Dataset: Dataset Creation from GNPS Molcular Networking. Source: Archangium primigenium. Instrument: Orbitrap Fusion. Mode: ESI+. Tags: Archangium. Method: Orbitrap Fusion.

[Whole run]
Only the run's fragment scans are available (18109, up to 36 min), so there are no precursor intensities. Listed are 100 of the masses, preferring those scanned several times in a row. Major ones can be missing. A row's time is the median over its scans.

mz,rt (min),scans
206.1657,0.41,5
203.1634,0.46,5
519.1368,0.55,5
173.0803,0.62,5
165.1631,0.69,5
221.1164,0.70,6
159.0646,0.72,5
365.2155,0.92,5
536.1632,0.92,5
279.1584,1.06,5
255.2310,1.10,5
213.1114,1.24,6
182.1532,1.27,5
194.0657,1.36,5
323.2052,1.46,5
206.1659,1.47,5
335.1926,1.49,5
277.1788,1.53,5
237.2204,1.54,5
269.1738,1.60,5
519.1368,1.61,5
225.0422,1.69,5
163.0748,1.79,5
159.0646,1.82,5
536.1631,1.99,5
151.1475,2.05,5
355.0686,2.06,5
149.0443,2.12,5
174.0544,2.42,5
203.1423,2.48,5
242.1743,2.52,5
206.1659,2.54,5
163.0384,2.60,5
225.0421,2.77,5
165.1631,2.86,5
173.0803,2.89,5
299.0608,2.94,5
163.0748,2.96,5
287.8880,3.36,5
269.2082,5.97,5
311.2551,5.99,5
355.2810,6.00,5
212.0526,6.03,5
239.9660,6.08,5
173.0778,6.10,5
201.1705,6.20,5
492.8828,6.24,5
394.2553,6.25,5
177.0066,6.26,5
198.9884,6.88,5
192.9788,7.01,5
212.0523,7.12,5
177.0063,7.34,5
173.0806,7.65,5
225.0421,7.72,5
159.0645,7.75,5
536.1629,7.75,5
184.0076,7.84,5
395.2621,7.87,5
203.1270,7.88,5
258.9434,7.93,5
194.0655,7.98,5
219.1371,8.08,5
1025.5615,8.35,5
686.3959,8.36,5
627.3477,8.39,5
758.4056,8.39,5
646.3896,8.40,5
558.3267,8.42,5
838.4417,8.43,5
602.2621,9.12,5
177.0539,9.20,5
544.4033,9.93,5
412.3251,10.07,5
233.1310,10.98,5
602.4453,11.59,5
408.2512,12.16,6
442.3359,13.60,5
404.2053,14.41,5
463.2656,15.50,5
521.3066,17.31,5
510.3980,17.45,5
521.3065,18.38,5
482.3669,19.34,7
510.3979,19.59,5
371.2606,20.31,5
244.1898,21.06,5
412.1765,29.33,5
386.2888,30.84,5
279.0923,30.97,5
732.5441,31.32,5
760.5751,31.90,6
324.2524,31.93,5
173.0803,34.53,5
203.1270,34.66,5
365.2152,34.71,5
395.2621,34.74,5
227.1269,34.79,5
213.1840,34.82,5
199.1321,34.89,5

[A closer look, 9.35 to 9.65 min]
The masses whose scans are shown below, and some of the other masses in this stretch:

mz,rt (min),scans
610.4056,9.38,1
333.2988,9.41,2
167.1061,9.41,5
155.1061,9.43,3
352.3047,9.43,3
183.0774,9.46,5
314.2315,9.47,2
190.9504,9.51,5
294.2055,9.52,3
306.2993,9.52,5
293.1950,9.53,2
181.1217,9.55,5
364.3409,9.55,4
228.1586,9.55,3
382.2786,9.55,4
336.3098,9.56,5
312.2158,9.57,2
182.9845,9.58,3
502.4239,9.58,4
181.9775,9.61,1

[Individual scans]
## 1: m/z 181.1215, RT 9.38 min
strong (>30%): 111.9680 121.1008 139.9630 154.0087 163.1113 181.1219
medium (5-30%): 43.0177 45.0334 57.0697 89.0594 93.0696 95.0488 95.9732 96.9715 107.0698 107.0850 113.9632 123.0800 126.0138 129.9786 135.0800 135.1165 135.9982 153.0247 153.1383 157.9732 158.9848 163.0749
Ion C11H17O2+, likely [M+H]+ of C11H16O2; structure open.

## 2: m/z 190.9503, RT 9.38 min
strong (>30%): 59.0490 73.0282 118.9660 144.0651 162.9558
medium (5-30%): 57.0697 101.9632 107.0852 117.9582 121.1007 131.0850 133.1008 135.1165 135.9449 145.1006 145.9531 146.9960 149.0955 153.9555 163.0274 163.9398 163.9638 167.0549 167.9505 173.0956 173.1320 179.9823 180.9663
Neutral losses: CO to 162.9558. Formula: undetermined. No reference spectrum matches.

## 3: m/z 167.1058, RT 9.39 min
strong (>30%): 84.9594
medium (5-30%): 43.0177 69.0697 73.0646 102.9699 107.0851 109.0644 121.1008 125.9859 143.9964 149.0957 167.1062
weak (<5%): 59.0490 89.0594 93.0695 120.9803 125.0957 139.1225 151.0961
Ion C10H15O2+, likely [M+H]+ of C10H14O2; structure open. Much of the strong signal is not assigned to this ion.

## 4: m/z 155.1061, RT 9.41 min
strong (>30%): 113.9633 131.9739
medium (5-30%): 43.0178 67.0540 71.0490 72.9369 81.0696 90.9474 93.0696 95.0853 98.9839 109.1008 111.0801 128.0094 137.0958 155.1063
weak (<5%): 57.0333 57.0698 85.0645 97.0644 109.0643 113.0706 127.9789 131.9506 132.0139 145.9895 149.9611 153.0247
Ion C9H15O2+, likely [M+H]+ of C9H14O2; structure open. Much of the strong signal is not assigned to this ion.

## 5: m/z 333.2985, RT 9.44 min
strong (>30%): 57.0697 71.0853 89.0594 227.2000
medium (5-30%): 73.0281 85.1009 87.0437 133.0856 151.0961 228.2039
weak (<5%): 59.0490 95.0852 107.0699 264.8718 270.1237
Ion formula C19H41O4+; adduct and structure open. Class: Organooxygen compounds.
Peak assignments:
57.0697 = C4H9+
59.0490 = C3H7O+
71.0853 = C5H11+
73.0281 = C3H5O2+
85.1009 = C6H13+
87.0437 = C4H7O2+
151.0961 = C6H15O4+

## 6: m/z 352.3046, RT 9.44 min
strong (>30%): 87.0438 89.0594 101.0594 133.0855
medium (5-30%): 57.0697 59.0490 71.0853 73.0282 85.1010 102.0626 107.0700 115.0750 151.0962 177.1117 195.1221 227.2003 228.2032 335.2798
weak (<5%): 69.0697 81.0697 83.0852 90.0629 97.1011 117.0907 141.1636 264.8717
Tentatively 2-[2-[2-(2-decoxyethoxy)ethoxy]ethoxy]ethanol, CCCCCCCCCCOCCOCCOCCOCCO or a related isomer (C18H38O5, [M+NH4]+). Class: Organooxygen compounds.
Peak assignments:
57.0697 = C4H9+
59.0490 = C3H7O+
69.0697 = C5H9+
71.0853 = C5H11+
73.0282 = C3H5O2+
81.0697 = C6H9+
85.1010 = C6H13+
87.0438 = C4H7O2+
101.0594 = C5H9O2+
107.0700 = C4H11O3+
115.0750 = C6H11O2+
117.0907 = C6H13O2+
151.0962 = C6H15O4+
195.1221 = C8H19O5+

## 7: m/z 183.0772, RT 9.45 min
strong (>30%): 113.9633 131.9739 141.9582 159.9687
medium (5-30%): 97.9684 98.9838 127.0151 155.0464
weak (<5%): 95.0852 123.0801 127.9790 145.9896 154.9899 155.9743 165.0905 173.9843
Best ion formula, uncertain: C6H16O4P+. Much of the strong signal is not assigned to this ion.

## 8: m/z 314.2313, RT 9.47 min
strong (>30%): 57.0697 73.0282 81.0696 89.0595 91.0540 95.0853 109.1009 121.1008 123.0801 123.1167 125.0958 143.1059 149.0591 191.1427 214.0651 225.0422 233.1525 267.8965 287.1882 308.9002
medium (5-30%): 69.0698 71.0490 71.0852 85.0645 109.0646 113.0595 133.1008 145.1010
Ion C17H32NO4+, likely [M+NH4]+ of C17H28O4; structure open.
Peak assignments:
57.0697 = C4H9+
69.0698 = C5H9+
71.0490 = C4H7O+
71.0852 = C5H11+
73.0282 = C3H5O2+
81.0696 = C6H9+
85.0645 = C5H9O+
91.0540 = C7H7+
95.0853 = C7H11+
109.0646 = C7H9O+
109.1009 = C8H13+
113.0595 = C6H9O2+
121.1008 = C9H13+
123.0801 = C8H11O+
123.1167 = C9H15+
125.0958 = C8H13O+
143.1059 = C8H15O2+
145.1010 = C11H13+
149.0591 = C9H9O2+
233.1525 = C15H21O2+

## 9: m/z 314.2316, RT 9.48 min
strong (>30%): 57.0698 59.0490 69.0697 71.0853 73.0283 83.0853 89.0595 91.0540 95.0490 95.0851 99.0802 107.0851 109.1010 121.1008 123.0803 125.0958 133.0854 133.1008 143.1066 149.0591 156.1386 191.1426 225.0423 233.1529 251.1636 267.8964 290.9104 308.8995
Ion formula C17H32NO4+; adduct and structure open.
Peak assignments:
57.0698 = C4H9+
59.0490 = C3H7O+
69.0697 = C5H9+
71.0853 = C5H11+
73.0283 = C3H5O2+
83.0853 = C6H11+
91.0540 = C7H7+
95.0490 = C6H7O+
95.0851 = C7H11+
99.0802 = C6H11O+
107.0851 = C8H11+
109.1010 = C8H13+
121.1008 = C9H13+
123.0803 = C8H11O+
125.0958 = C8H13O+
143.1066 = C8H15O2+
149.0591 = C9H9O2+
156.1386 = C9H18NO+
233.1529 = C15H21O2+
251.1636 = C15H23O3+

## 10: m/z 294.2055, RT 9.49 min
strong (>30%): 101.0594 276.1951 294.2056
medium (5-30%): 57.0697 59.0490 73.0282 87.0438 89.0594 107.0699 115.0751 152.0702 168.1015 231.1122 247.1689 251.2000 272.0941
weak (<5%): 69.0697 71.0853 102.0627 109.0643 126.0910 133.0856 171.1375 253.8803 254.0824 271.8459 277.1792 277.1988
Ion formula C17H28NO3+; adduct and structure open.
Peak assignments:
57.0697 = C4H9+
59.0490 = C3H7O+
69.0697 = C5H9+
71.0853 = C5H11+
73.0282 = C3H5O2+
87.0438 = C4H7O2+
101.0594 = C5H9O2+
107.0699 = C4H11O3+
109.0643 = C7H9O+
115.0751 = C6H11O2+
126.0910 = C7H12NO+
152.0702 = C8H10NO2+
168.1015 = C9H14NO2+
171.1375 = C10H19O2+
247.1689 = C16H23O2+
251.2000 = C16H27O2+
276.1951 = C17H26NO2+
277.1792 = C17H25O3+
294.2056 = C17H28NO3+ precursor

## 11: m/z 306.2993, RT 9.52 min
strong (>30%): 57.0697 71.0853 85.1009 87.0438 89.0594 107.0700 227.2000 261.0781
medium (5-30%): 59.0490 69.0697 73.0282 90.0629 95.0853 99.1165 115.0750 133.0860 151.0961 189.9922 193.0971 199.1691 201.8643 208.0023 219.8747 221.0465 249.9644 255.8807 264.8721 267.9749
Ion C17H40NO3+, likely [M+NH4]+ of C17H36O3; structure open.
Peak assignments:
57.0697 = C4H9+
59.0490 = C3H7O+
69.0697 = C5H9+
71.0853 = C5H11+
73.0282 = C3H5O2+
85.1009 = C6H13+
87.0438 = C4H7O2+
95.0853 = C7H11+
99.1165 = C7H15+
107.0700 = C4H11O3+
115.0750 = C6H11O2+

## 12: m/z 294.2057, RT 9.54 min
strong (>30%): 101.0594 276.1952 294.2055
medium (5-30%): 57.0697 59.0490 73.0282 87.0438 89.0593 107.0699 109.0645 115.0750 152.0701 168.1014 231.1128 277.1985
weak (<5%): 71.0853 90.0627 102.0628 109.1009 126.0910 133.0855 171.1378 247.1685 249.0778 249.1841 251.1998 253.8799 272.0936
Ion formula C17H28NO3+; adduct and structure open.
Peak assignments:
57.0697 = C4H9+
59.0490 = C3H7O+
71.0853 = C5H11+
73.0282 = C3H5O2+
87.0438 = C4H7O2+
101.0594 = C5H9O2+
107.0699 = C4H11O3+
109.0645 = C7H9O+
109.1009 = C8H13+
115.0750 = C6H11O2+
126.0910 = C7H12NO+
152.0701 = C8H10NO2+
168.1014 = C9H14NO2+
171.1378 = C10H19O2+
247.1685 = C16H23O2+
249.1841 = C16H25O2+
251.1998 = C16H27O2+
276.1952 = C17H26NO2+
294.2055 = C17H28NO3+ precursor

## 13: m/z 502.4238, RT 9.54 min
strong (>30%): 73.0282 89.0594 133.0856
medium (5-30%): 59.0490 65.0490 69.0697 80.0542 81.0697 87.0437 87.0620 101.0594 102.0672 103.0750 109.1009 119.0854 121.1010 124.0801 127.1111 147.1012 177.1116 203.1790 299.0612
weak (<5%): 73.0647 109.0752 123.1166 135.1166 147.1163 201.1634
Ion C32H56NO3+, likely [M+NH4]+ of C32H52O3; structure open.
Peak assignments:
59.0490 = C3H7O+
69.0697 = C5H9+
73.0282 = C3H5O2+
73.0647 = C4H9O+
81.0697 = C6H9+
87.0437 = C4H7O2+
101.0594 = C5H9O2+
103.0750 = C5H11O2+
109.1009 = C8H13+
119.0854 = C9H11+
121.1010 = C9H13+
123.1166 = C9H15+
127.1111 = C8H15O+
135.1166 = C10H15+
147.1012 = C7H15O3+
147.1163 = C11H15+
201.1634 = C15H21+
203.1790 = C15H23+

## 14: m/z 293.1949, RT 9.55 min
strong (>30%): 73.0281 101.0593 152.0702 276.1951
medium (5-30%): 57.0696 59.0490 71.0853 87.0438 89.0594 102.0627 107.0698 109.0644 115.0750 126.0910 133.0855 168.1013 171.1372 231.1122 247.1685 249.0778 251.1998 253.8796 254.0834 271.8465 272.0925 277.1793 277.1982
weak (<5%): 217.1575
Ion C14H29O6+, likely [M+H]+ of C14H28O6; structure open.
Peak assignments:
57.0696 = C4H9+
59.0490 = C3H7O+
71.0853 = C5H11+
73.0281 = C3H5O2+
87.0438 = C4H7O2+
89.0594 = C4H9O2+
101.0593 = C5H9O2+
107.0698 = C4H11O3+
109.0644 = C7H9O+
115.0750 = C6H11O2+
171.1372 = C10H19O2+

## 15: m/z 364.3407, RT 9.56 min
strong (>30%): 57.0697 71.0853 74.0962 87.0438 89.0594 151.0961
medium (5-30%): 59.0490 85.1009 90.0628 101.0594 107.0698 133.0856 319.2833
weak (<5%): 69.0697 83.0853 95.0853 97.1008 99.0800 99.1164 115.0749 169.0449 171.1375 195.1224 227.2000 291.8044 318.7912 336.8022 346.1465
Best ion formula, uncertain: C20H46NO4+.
Peak assignments:
57.0697 = C4H9+
59.0490 = C3H7O+
69.0697 = C5H9+
71.0853 = C5H11+
85.1009 = C6H13+
87.0438 = C4H7O2+
101.0594 = C5H9O2+
107.0698 = C4H11O3+
151.0961 = C6H15O4+
171.1375 = C10H19O2+
319.2833 = C18H39O4+

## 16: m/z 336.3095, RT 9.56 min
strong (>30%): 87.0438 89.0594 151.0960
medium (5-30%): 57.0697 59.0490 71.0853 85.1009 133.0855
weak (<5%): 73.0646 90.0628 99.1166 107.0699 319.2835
Tentatively Triethylene Glycol Monododecyl Ether, CCCCCCCCCCCCOCCOCCOCCO or a related isomer (C18H38O4, [M+NH4]+). Class: Organooxygen compounds.
Peak assignments:
57.0697 = C4H9+
59.0490 = C3H7O+
71.0853 = C5H11+
85.1009 = C6H13+
87.0438 = C4H7O2+
107.0699 = C4H11O3+
151.0960 = C6H15O4+

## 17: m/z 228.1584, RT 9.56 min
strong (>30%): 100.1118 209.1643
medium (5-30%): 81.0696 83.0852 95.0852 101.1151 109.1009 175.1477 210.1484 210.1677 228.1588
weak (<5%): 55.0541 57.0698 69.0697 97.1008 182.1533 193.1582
Ion C12H22NO3+, likely [M+H]+ of C12H21NO3; structure open.
Peak assignments:
81.0696 = C6H9+
83.0852 = C6H11+
95.0852 = C7H11+
97.1008 = C7H13+
100.1118 = C6H14N+
109.1009 = C8H13+
182.1533 = C11H20NO+
210.1484 = C12H20NO2+
228.1588 = C12H22NO3+ precursor

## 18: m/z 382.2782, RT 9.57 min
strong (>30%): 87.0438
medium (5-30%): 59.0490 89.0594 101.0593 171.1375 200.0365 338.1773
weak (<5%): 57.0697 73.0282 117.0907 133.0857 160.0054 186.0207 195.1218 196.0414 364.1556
Ion C18H40NO7+, likely [M+NH4]+ of C18H36O7; structure open.
Peak assignments:
59.0490 = C3H7O+
87.0438 = C4H7O2+
89.0594 = C4H9O2+
101.0593 = C5H9O2+
117.0907 = C6H13O2+
171.1375 = C10H19O2+

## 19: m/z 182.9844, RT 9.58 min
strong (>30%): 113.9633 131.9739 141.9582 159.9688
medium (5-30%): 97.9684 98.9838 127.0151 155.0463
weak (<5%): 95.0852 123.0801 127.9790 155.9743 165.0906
Likely iron adduct ion: FeC5H7N2O2+.

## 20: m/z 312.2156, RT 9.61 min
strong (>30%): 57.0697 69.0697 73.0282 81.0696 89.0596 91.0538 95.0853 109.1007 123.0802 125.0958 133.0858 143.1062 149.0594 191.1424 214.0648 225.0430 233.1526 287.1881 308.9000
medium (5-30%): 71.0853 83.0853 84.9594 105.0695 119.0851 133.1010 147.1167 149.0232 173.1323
Best ion formula, uncertain: C17H30NO4+.
Peak assignments:
57.0697 = C4H9+
69.0697 = C5H9+
71.0853 = C5H11+
73.0282 = C3H5O2+
81.0696 = C6H9+
83.0853 = C6H11+
91.0538 = C7H7+
95.0853 = C7H11+
105.0695 = C8H9+
109.1007 = C8H13+
119.0851 = C9H11+
123.0802 = C8H11O+
125.0958 = C8H13O+
143.1062 = C8H15O2+
147.1167 = C11H15+
149.0232 = C8H5O3+
149.0594 = C9H9O2+
191.1424 = C13H19O+
233.1526 = C15H21O2+

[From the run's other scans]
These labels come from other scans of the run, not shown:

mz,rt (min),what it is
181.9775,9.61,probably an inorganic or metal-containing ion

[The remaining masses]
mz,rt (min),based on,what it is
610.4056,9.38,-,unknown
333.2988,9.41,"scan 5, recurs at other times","C19H41O4+ (perhaps background, or a peak's tail)"
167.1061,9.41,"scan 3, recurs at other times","probably C10H14O2 [M+H]+ (the spectrum may be mixed) (perhaps background, or a peak's tail)"
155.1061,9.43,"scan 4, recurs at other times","probably C9H14O2 [M+H]+ (the spectrum may be mixed) (perhaps background, or a peak's tail)"
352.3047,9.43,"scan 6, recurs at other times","tentatively 2-[2-[2-(2-decoxyethoxy)ethoxy]ethoxy]ethanol or an isomer, C18H38O5 [M+NH4]+, usually a lab contaminant (perhaps background, or a peak's tail)"
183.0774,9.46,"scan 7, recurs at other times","tentatively C6H16O4P+ (the spectrum may be mixed) (perhaps background, or a peak's tail)"
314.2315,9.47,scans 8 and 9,probably C17H28O4 [M+NH4]+
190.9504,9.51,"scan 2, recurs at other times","unknown (perhaps background, or a peak's tail)"
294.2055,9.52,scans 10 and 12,C17H28NO3+
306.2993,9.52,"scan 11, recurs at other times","probably C17H36O3 [M+NH4]+ (perhaps background, or a peak's tail)"
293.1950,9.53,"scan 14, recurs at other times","probably C14H28O6 [M+H]+ (perhaps background, or a peak's tail)"
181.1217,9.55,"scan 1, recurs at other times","probably C11H16O2 [M+H]+ (perhaps background, or a peak's tail)"
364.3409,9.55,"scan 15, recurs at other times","tentatively C20H46NO4+ (perhaps background, or a peak's tail)"
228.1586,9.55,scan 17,probably C12H21NO3 [M+H]+
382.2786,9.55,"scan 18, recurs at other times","probably C18H36O7 [M+NH4]+ (perhaps background, or a peak's tail)"
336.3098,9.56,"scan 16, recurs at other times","tentatively Triethylene Glycol Monododecyl Ether or an isomer, C18H38O4 [M+NH4]+, usually a lab contaminant (perhaps background, or a peak's tail)"
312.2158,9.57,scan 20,tentatively C17H30NO4+
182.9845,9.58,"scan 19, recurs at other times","probably an iron adduct ion (perhaps background, or a peak's tail)"
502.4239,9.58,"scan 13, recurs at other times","probably C32H52O3 [M+NH4]+ (perhaps background, or a peak's tail)"